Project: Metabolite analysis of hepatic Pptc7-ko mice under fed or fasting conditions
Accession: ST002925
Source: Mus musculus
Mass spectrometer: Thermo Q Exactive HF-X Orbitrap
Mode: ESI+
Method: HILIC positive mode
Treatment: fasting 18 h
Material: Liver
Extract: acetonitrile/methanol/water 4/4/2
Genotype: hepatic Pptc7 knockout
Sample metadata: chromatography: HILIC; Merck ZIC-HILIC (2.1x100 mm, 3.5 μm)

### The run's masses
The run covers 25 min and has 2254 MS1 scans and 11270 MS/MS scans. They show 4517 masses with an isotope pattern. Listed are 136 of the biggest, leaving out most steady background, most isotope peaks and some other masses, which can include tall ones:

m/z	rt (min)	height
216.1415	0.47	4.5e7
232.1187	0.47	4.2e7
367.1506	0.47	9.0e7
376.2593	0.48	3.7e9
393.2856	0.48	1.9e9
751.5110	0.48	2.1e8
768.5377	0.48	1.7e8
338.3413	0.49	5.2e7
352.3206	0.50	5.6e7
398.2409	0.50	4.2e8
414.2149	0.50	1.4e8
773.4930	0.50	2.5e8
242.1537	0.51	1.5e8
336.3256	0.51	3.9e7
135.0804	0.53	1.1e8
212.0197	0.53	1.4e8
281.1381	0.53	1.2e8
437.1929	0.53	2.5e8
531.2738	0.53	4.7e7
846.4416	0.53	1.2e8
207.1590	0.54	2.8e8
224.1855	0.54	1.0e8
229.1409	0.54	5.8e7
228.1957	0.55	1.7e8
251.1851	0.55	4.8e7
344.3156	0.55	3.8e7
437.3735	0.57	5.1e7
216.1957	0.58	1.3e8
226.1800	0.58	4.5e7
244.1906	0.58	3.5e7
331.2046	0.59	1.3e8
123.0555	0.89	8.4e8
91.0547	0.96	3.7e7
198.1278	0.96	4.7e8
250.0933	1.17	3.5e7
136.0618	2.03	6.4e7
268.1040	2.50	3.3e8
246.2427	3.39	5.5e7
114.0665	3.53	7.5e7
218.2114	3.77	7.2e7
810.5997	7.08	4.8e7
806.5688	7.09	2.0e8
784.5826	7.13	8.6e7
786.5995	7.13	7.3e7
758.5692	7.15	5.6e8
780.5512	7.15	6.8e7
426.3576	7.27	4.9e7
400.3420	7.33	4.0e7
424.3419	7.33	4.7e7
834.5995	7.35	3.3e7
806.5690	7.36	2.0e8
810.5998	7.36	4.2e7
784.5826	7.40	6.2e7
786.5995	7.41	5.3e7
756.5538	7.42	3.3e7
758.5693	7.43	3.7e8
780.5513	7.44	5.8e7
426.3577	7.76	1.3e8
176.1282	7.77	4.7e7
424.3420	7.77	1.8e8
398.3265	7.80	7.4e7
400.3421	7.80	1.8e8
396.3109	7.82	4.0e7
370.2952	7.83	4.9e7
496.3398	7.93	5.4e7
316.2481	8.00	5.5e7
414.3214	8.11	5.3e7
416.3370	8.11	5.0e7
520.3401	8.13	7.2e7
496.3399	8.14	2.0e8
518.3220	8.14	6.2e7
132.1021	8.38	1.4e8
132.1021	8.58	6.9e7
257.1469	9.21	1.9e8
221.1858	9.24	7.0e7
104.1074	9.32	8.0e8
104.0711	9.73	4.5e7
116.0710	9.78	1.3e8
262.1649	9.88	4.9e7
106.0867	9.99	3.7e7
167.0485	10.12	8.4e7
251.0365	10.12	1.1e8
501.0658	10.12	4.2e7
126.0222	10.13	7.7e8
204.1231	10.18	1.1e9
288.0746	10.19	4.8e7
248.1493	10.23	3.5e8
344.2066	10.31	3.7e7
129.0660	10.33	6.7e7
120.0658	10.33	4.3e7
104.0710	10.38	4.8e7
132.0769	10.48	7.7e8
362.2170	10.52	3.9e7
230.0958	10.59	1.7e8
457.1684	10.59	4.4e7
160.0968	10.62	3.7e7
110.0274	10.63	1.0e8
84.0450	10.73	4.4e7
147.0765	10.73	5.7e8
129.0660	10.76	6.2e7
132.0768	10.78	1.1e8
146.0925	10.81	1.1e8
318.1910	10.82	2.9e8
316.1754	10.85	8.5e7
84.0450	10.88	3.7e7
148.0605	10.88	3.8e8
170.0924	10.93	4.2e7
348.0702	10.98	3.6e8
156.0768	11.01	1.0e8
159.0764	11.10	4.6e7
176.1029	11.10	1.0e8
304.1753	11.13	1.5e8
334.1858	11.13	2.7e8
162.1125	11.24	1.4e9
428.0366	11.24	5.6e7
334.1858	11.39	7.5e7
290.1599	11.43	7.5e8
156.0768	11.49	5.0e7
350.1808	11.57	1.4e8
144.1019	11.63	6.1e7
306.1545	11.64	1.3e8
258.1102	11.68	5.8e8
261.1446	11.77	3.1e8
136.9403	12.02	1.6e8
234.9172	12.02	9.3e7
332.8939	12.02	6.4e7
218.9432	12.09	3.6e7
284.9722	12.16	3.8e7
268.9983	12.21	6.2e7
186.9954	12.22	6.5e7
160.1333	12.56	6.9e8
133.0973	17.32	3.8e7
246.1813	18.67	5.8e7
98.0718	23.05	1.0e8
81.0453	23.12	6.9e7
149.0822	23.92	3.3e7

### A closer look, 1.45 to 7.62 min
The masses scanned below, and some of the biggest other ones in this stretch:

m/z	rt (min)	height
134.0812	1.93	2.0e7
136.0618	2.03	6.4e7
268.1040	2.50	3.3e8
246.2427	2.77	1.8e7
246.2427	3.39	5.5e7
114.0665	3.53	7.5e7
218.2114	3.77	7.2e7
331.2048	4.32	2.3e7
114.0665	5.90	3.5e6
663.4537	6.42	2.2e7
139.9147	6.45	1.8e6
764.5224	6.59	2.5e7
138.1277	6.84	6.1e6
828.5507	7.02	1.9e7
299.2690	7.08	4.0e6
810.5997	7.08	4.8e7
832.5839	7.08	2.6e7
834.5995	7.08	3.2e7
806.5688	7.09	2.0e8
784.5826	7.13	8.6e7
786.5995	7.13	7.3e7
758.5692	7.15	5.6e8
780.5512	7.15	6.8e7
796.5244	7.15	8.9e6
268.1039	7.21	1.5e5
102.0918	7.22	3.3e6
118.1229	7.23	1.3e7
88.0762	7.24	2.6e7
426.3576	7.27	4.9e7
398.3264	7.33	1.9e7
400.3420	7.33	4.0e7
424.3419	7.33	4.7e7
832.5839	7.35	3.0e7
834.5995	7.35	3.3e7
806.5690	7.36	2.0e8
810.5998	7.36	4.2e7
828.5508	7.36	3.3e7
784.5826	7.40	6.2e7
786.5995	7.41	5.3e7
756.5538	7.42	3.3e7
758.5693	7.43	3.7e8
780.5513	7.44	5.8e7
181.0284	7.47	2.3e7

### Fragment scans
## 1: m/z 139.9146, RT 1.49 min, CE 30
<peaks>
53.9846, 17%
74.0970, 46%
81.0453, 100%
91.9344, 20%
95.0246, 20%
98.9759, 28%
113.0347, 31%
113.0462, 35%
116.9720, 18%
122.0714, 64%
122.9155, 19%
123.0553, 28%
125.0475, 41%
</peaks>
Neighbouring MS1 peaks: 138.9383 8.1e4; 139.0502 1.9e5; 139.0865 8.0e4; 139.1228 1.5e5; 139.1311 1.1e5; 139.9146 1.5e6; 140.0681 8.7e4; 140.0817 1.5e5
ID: Unknown.

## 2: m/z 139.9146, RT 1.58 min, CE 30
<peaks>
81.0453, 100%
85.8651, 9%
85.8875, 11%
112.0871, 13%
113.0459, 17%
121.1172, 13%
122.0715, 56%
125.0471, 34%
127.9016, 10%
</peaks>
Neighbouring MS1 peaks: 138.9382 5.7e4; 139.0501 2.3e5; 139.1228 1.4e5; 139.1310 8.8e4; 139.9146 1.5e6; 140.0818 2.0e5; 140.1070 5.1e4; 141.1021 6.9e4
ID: Unknown.

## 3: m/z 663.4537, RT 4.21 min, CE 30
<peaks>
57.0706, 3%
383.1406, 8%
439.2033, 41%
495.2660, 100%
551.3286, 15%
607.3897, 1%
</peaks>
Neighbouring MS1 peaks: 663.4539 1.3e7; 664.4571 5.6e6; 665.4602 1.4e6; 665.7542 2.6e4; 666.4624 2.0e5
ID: Tentatively Tris(2,4-di-tert-butylphenyl)phosphate, CC(C)(C)c1ccc(OP(=O)(Oc2ccc(C(C)(C)C)cc2C(C)(C)C)Oc2ccc(C(C)(C)C)cc2C(C)(C)C)c(C(C)(C)C)c1 (C42H63O4P, [M+H]+). (p = 0.51). Class: Organic phosphoric acids and derivatives.
Peak formulas, by exact mass:
  439.2033 = C26H32O4P+
  495.2660 = C30H40O4P+
  551.3286 = C34H48O4P+
Chance of each structure for C42H63O4P [M+H]+:
  Tris(2,4-di-tert-butylphenyl)phosphate, CC(C)(C)c1ccc(OP(=O)(Oc2ccc(C(C)(C)C)cc2C(C)(C)C)Oc2ccc(C(C)(C)C)cc2C(C)(C)C)c(C(C)(C)C)c1, p=51%
  tris(3,5-ditert-butylphenyl) phosphate, CC(C)(C)c1cc(OP(=O)(Oc2cc(C(C)(C)C)cc(C(C)(C)C)c2)Oc2cc(C(C)(C)C)cc(C(C)(C)C)c2)cc(C(C)(C)C)c1, p=4%
  not listed, p=45%

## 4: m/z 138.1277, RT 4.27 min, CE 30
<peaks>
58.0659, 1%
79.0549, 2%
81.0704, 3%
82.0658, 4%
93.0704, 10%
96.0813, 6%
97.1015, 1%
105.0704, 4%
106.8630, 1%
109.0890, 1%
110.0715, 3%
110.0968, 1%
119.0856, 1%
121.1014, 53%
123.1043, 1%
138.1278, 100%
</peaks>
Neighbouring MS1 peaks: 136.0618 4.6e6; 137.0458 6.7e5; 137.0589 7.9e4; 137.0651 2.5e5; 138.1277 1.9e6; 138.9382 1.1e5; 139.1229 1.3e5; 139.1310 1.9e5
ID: Ion formula C9H16N+; adduct and structure open. (p = 1.00).
Peak formulas, by exact mass:
  81.0704 = C6H9+ (C3H7N lost)
  82.0658 = C5H8N+ (C4H8 lost)
  93.0704 = C7H9+ (C2H7N lost)
  96.0813 = C6H10N+ (C3H6 lost)
  121.1014 = C9H13+ (NH3 lost)
  138.1278 = C9H16N+ precursor

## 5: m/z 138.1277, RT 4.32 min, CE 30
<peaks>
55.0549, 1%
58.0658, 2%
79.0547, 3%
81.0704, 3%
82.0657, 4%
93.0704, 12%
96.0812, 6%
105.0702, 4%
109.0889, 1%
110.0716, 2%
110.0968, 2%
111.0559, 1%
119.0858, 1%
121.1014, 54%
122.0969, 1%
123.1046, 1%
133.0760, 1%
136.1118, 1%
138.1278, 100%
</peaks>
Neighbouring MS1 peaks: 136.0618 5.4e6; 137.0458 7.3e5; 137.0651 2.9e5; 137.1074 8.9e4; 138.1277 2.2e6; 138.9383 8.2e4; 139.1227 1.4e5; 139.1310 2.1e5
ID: Ion formula C9H16N+; adduct and structure open. (p = 1.00).
Peak formulas, by exact mass:
  58.0658 = C3H8N+ (C6H8 lost)
  79.0547 = C6H7+ (C3H9N lost)
  81.0704 = C6H9+ (C3H7N lost)
  82.0657 = C5H8N+ (C4H8 lost)
  93.0704 = C7H9+ (C2H7N lost)
  96.0812 = C6H10N+ (C3H6 lost)
  110.0968 = C7H12N+ (C2H4 lost)
  121.1014 = C9H13+ (NH3 lost)
  138.1278 = C9H16N+ precursor

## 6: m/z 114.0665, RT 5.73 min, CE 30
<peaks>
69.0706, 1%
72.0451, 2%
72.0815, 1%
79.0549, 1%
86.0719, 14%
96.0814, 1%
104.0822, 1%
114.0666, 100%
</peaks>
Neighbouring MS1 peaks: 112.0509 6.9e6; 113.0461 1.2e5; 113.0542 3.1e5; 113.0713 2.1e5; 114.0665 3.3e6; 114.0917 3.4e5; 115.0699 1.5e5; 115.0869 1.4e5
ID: Tentatively Creatinine, CN1CC(=O)NC1=N or a related isomer (C4H7N3O, [M+H]+). (p = 0.54). Class: Carboxylic acids and derivatives.
Peak formulas, by exact mass:
  72.0451 = C3H6NO+ (CH2N2 lost)
  86.0719 = C3H8N3+ (CO lost)
  114.0666 = C4H8N3O+ precursor
Chance of each structure:
  Creatinine, CN1CC(=O)NC1=N as [M+H]+, p=27%
  Creatine, CN(CC(=O)O)C(=N)N as [M+H-H2O]+, p=7%
  not listed, p=66%

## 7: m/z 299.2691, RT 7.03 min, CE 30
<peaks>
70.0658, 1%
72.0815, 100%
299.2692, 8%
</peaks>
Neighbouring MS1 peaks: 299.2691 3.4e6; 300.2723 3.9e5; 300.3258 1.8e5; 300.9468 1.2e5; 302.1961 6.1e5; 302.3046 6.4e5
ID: Ion formula C17H35N2O2+; adduct and structure open. (p = 0.97).
Peak formulas, by exact mass:
  72.0815 = C4H10N+
  299.2692 = C17H35N2O2+ precursor

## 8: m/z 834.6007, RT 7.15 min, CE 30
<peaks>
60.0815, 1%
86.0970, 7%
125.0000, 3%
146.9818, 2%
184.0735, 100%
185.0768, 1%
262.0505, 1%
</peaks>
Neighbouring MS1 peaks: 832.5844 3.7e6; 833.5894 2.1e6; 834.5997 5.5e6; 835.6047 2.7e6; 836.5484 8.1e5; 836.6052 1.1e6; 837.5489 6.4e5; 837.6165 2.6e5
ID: [M+H]+ of PC 40:6, C48H84NO8P (rule-based lipid annotation).
Peak formulas, by exact mass:
  86.0970 = C5H12N+
  184.0735 = C5H15NO4P+

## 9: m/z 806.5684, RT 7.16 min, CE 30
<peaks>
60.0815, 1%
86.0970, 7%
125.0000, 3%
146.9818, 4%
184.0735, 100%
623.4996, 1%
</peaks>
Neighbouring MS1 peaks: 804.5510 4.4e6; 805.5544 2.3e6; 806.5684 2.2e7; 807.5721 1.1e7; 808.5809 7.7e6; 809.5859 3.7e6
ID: [M+H]+ of PC 38:6, C46H80NO8P. (p = 0.97).
Peak formulas, by exact mass:
  86.0970 = C5H12N+
  184.0735 = C5H15NO4P+

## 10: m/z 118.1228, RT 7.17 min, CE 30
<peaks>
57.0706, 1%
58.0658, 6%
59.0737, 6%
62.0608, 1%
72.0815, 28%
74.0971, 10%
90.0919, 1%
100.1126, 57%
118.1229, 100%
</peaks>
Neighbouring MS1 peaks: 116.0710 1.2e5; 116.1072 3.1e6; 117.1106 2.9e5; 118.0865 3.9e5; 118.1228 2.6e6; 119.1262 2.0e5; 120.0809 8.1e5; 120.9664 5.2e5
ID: N,N-Diethylethanolamine, CCN(CC)CCO or a close isomer (C6H15NO, [M+H]+). (p = 0.94). Class: Organonitrogen compounds.
Peak formulas, by exact mass:
  58.0658 = C3H8N+ (C3H8O lost)
  72.0815 = C4H10N+ (C2H6O lost)
  74.0971 = C4H12N+ (C2H4O lost)
  100.1126 = C6H14N+ (H2O lost)
  118.1229 = C6H16NO+ precursor
Chance of each structure for C6H15NO [M+H]+:
  N,N-Diethylethanolamine, CCN(CC)CCO, p=45%
  not listed, p=55%

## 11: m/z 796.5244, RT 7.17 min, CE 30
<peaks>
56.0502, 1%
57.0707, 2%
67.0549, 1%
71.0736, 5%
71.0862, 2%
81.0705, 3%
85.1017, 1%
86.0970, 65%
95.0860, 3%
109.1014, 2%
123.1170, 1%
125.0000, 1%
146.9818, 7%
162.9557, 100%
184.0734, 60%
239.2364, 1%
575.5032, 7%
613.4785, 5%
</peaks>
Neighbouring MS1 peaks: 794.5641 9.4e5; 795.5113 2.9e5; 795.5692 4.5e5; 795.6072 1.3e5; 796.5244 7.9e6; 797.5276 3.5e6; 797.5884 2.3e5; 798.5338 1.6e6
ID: [M+K]+ of PC 34:2, C42H80NO8P. Another ion of the same compound would help confirm this. (p = 0.92).
Peak formulas, by exact mass:
  86.0970 = C5H12N+
  162.9557 = C2H5KO4P+

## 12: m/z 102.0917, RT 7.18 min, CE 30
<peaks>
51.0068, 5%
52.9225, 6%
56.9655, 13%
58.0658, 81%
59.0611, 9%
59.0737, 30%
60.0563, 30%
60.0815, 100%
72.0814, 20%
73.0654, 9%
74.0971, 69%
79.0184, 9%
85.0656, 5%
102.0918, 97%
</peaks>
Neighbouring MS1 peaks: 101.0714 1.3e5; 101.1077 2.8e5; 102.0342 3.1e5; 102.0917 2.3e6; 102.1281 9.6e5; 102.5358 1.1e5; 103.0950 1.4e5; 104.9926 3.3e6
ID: Ion formula C5H12NO+; adduct and structure open. (p = 0.93).
Peak formulas, by exact mass:
  58.0658 = C3H8N+ (C2H4O lost)
  60.0815 = C3H10N+ (C2H2O lost)
  72.0814 = C4H10N+ (CH2O lost)
  73.0654 = C4H9O+ (CH3N lost)
  74.0971 = C4H12N+ (CO lost)
  85.0656 = C5H9O+ (NH3 lost)
  102.0918 = C5H12NO+ precursor

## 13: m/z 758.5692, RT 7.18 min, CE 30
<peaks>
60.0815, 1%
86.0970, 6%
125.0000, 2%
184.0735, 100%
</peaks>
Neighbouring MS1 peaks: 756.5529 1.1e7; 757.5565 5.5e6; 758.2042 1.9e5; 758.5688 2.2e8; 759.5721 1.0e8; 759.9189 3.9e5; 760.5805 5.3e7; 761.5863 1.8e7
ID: Comes out with scan 11, and the two masses fit one molecule, C42H80NO8P, as [M+K]+ there and [M+H]+ here. [M+H]+ of PC 34:2, C42H80NO8P. (p = 0.99).
Peak formulas, by exact mass:
  86.0970 = C5H12N+
  184.0735 = C5H15NO4P+

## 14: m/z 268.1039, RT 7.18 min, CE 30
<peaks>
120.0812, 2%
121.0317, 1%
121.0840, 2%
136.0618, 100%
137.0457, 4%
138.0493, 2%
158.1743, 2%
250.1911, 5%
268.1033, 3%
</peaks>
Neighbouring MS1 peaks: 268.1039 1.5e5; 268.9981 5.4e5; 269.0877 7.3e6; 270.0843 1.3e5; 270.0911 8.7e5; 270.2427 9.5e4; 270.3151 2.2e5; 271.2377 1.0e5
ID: Ion C10H14N5O4+, likely [M+H]+ of C10H13N5O4; structure open. (p = 0.95). Class: Purine nucleosides.
Peak formulas, by exact mass:
  136.0618 = C5H6N5+
  137.0457 = C5H5N4O+
  268.1033 = C10H14N5O4+ precursor
Chance of each structure for C10H13N5O4 [M+H]+:
  Adenosine, Nc1ncnc2c1ncn2C1OC(CO)C(O)C1O, p=33%
  2-(hydroxymethyl)-5-(2-imino-1H-purin-9-yl)oxolane-3,4-diol, N=c1nc2c(c[nH]1)ncn2C1OC(CO)C(O)C1O, p=7%
  2-(6-aminopurin-9-yl)oxane-3,4,5-triol, Nc1ncnc2c1ncn2C1OCC(O)C(O)C1O, p=5%
  not listed, p=55%

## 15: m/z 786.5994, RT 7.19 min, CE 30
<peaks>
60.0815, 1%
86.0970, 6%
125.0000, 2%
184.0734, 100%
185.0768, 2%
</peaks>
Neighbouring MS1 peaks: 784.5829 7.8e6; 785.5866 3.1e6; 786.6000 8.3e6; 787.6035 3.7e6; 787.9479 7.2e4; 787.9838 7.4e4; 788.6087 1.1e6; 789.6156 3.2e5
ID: [M+H]+ of PC 36:2, C44H84NO8P (rule-based lipid annotation). Sum composition; the individual chains are not resolved.
Peak formulas, by exact mass:
  86.0970 = C5H12N+
  184.0734 = C5H15NO4P+

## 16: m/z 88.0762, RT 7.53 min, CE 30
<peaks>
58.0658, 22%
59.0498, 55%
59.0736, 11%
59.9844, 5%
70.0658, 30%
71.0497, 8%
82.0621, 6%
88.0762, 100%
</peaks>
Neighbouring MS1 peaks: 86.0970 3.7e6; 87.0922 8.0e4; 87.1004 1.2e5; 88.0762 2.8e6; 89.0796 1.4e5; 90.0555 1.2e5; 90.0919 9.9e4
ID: Ion C4H10NO+, likely [M+H]+ of C4H9NO; structure open. (p = 0.86).
Peak formulas, by exact mass:
  58.0658 = C3H8N+ (CH2O lost)
  59.0498 = C3H7O+ (CH3N lost)
  70.0658 = C4H8N+ (H2O lost)
  71.0497 = C4H7O+ (NH3 lost)
  88.0762 = C4H10NO+ precursor
Chance of each structure for C4H9NO [M+H]+:
  Morpholine, C1COCCN1, p=18%
  Isobutyramide, CC(C)C(N)=O, p=13%
  3,3-dimethylaziridin-2-ol, CC1(C)NC1O, p=7%
  3-aminobut-3-en-2-ol, C=C(N)C(C)O, p=7%
  2,3,3-trimethyloxaziridine, CN1OC1(C)C, p=5%
  not listed, p=50%

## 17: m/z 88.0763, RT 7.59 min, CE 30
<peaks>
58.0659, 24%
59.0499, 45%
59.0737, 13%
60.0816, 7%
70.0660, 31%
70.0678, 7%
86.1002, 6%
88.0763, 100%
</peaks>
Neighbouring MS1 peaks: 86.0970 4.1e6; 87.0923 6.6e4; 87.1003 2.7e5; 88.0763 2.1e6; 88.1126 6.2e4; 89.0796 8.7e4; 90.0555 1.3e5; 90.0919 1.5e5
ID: Ion C4H10NO+, likely [M+H]+ of C4H9NO; structure open. (p = 0.85).
Peak formulas, by exact mass:
  58.0659 = C3H8N+ (CH2O lost)
  59.0499 = C3H7O+ (CH3N lost)
  60.0816 = C3H10N+ (CO lost)
  70.0660 = C4H8N+ (H2O lost)
  88.0763 = C4H10NO+ precursor
Chance of each structure for C4H9NO [M+H]+:
  Morpholine, C1COCCN1, p=18%
  Isobutyramide, CC(C)C(N)=O, p=13%
  3,3-dimethylaziridin-2-ol, CC1(C)NC1O, p=7%
  3-aminobut-3-en-2-ol, C=C(N)C(C)O, p=7%
  2,3,3-trimethyloxaziridine, CN1OC1(C)C, p=5%
  not listed, p=50%

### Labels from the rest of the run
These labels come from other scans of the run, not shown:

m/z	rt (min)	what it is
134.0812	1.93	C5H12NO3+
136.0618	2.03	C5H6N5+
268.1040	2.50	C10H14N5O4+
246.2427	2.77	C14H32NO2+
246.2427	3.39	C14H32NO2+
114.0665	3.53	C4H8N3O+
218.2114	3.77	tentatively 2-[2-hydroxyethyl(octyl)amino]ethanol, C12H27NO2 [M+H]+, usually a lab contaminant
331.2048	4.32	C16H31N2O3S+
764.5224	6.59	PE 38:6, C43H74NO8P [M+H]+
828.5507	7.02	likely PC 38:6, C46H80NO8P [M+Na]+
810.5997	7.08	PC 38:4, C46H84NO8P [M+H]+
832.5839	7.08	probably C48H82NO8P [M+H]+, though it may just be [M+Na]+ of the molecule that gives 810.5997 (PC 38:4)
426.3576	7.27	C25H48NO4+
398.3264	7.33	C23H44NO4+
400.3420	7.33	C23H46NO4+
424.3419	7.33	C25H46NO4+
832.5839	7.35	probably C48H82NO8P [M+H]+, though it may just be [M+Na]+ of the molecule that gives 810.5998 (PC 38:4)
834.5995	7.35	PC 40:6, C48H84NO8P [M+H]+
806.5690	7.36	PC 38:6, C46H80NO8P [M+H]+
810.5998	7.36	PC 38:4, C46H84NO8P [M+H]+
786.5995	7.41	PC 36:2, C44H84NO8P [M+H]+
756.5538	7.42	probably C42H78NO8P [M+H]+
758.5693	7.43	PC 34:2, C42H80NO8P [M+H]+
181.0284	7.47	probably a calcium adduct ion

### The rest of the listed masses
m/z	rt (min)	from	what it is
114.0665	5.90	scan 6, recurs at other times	tentatively Creatinine or an isomer, C4H7N3O [M+H]+ (perhaps background, or a peak's tail)
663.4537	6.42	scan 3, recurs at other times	tentatively Tris(2,4-di-tert-butylphenyl)phosphate, C42H63O4P [M+H]+, usually a lab contaminant (perhaps background, or a peak's tail)
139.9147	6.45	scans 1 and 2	unassigned
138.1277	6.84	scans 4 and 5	C9H16N+
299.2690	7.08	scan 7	C17H35N2O2+
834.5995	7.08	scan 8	PC 40:6, C48H84NO8P [M+H]+
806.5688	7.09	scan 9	PC 38:6, C46H80NO8P [M+H]+
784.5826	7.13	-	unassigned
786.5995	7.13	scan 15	PC 36:2, C44H84NO8P [M+H]+
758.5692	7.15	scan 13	PC 34:2, C42H80NO8P [M+H]+
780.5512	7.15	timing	probably [M+Na]+ of the molecule that gives 758.5692 (PC 34:2)
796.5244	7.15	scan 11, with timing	probably [M+K]+ of the molecule that gives 758.5692 (PC 34:2)
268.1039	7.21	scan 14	probably C10H13N5O4 [M+H]+
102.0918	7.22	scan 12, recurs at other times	C5H12NO+ (perhaps background, or a peak's tail)
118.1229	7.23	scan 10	N,N-Diethylethanolamine or an isomer, C6H15NO [M+H]+, usually a lab contaminant
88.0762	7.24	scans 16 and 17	probably C4H9NO [M+H]+
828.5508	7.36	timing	probably [M+Na]+ of the molecule that gives 806.5690 (PC 38:6)
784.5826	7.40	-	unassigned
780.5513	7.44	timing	probably [M+Na]+ of the molecule that gives 758.5693 (PC 34:2)

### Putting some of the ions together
- At 7.15 min, 3 masses probably come from one molecule, PC 34:2 (C42H80NO8P): 758.5692 [M+H]+, 780.5512 [M+Na]+ and 796.5244 [M+K]+.
- At 7.36 min, 2 masses probably come from one molecule, PC 38:6 (C46H80NO8P): 806.5690 [M+H]+ and 828.5508 [M+Na]+.
- At 7.43 min, 2 masses probably come from one molecule, PC 34:2 (C42H80NO8P): 758.5693 [M+H]+ and 780.5513 [M+Na]+.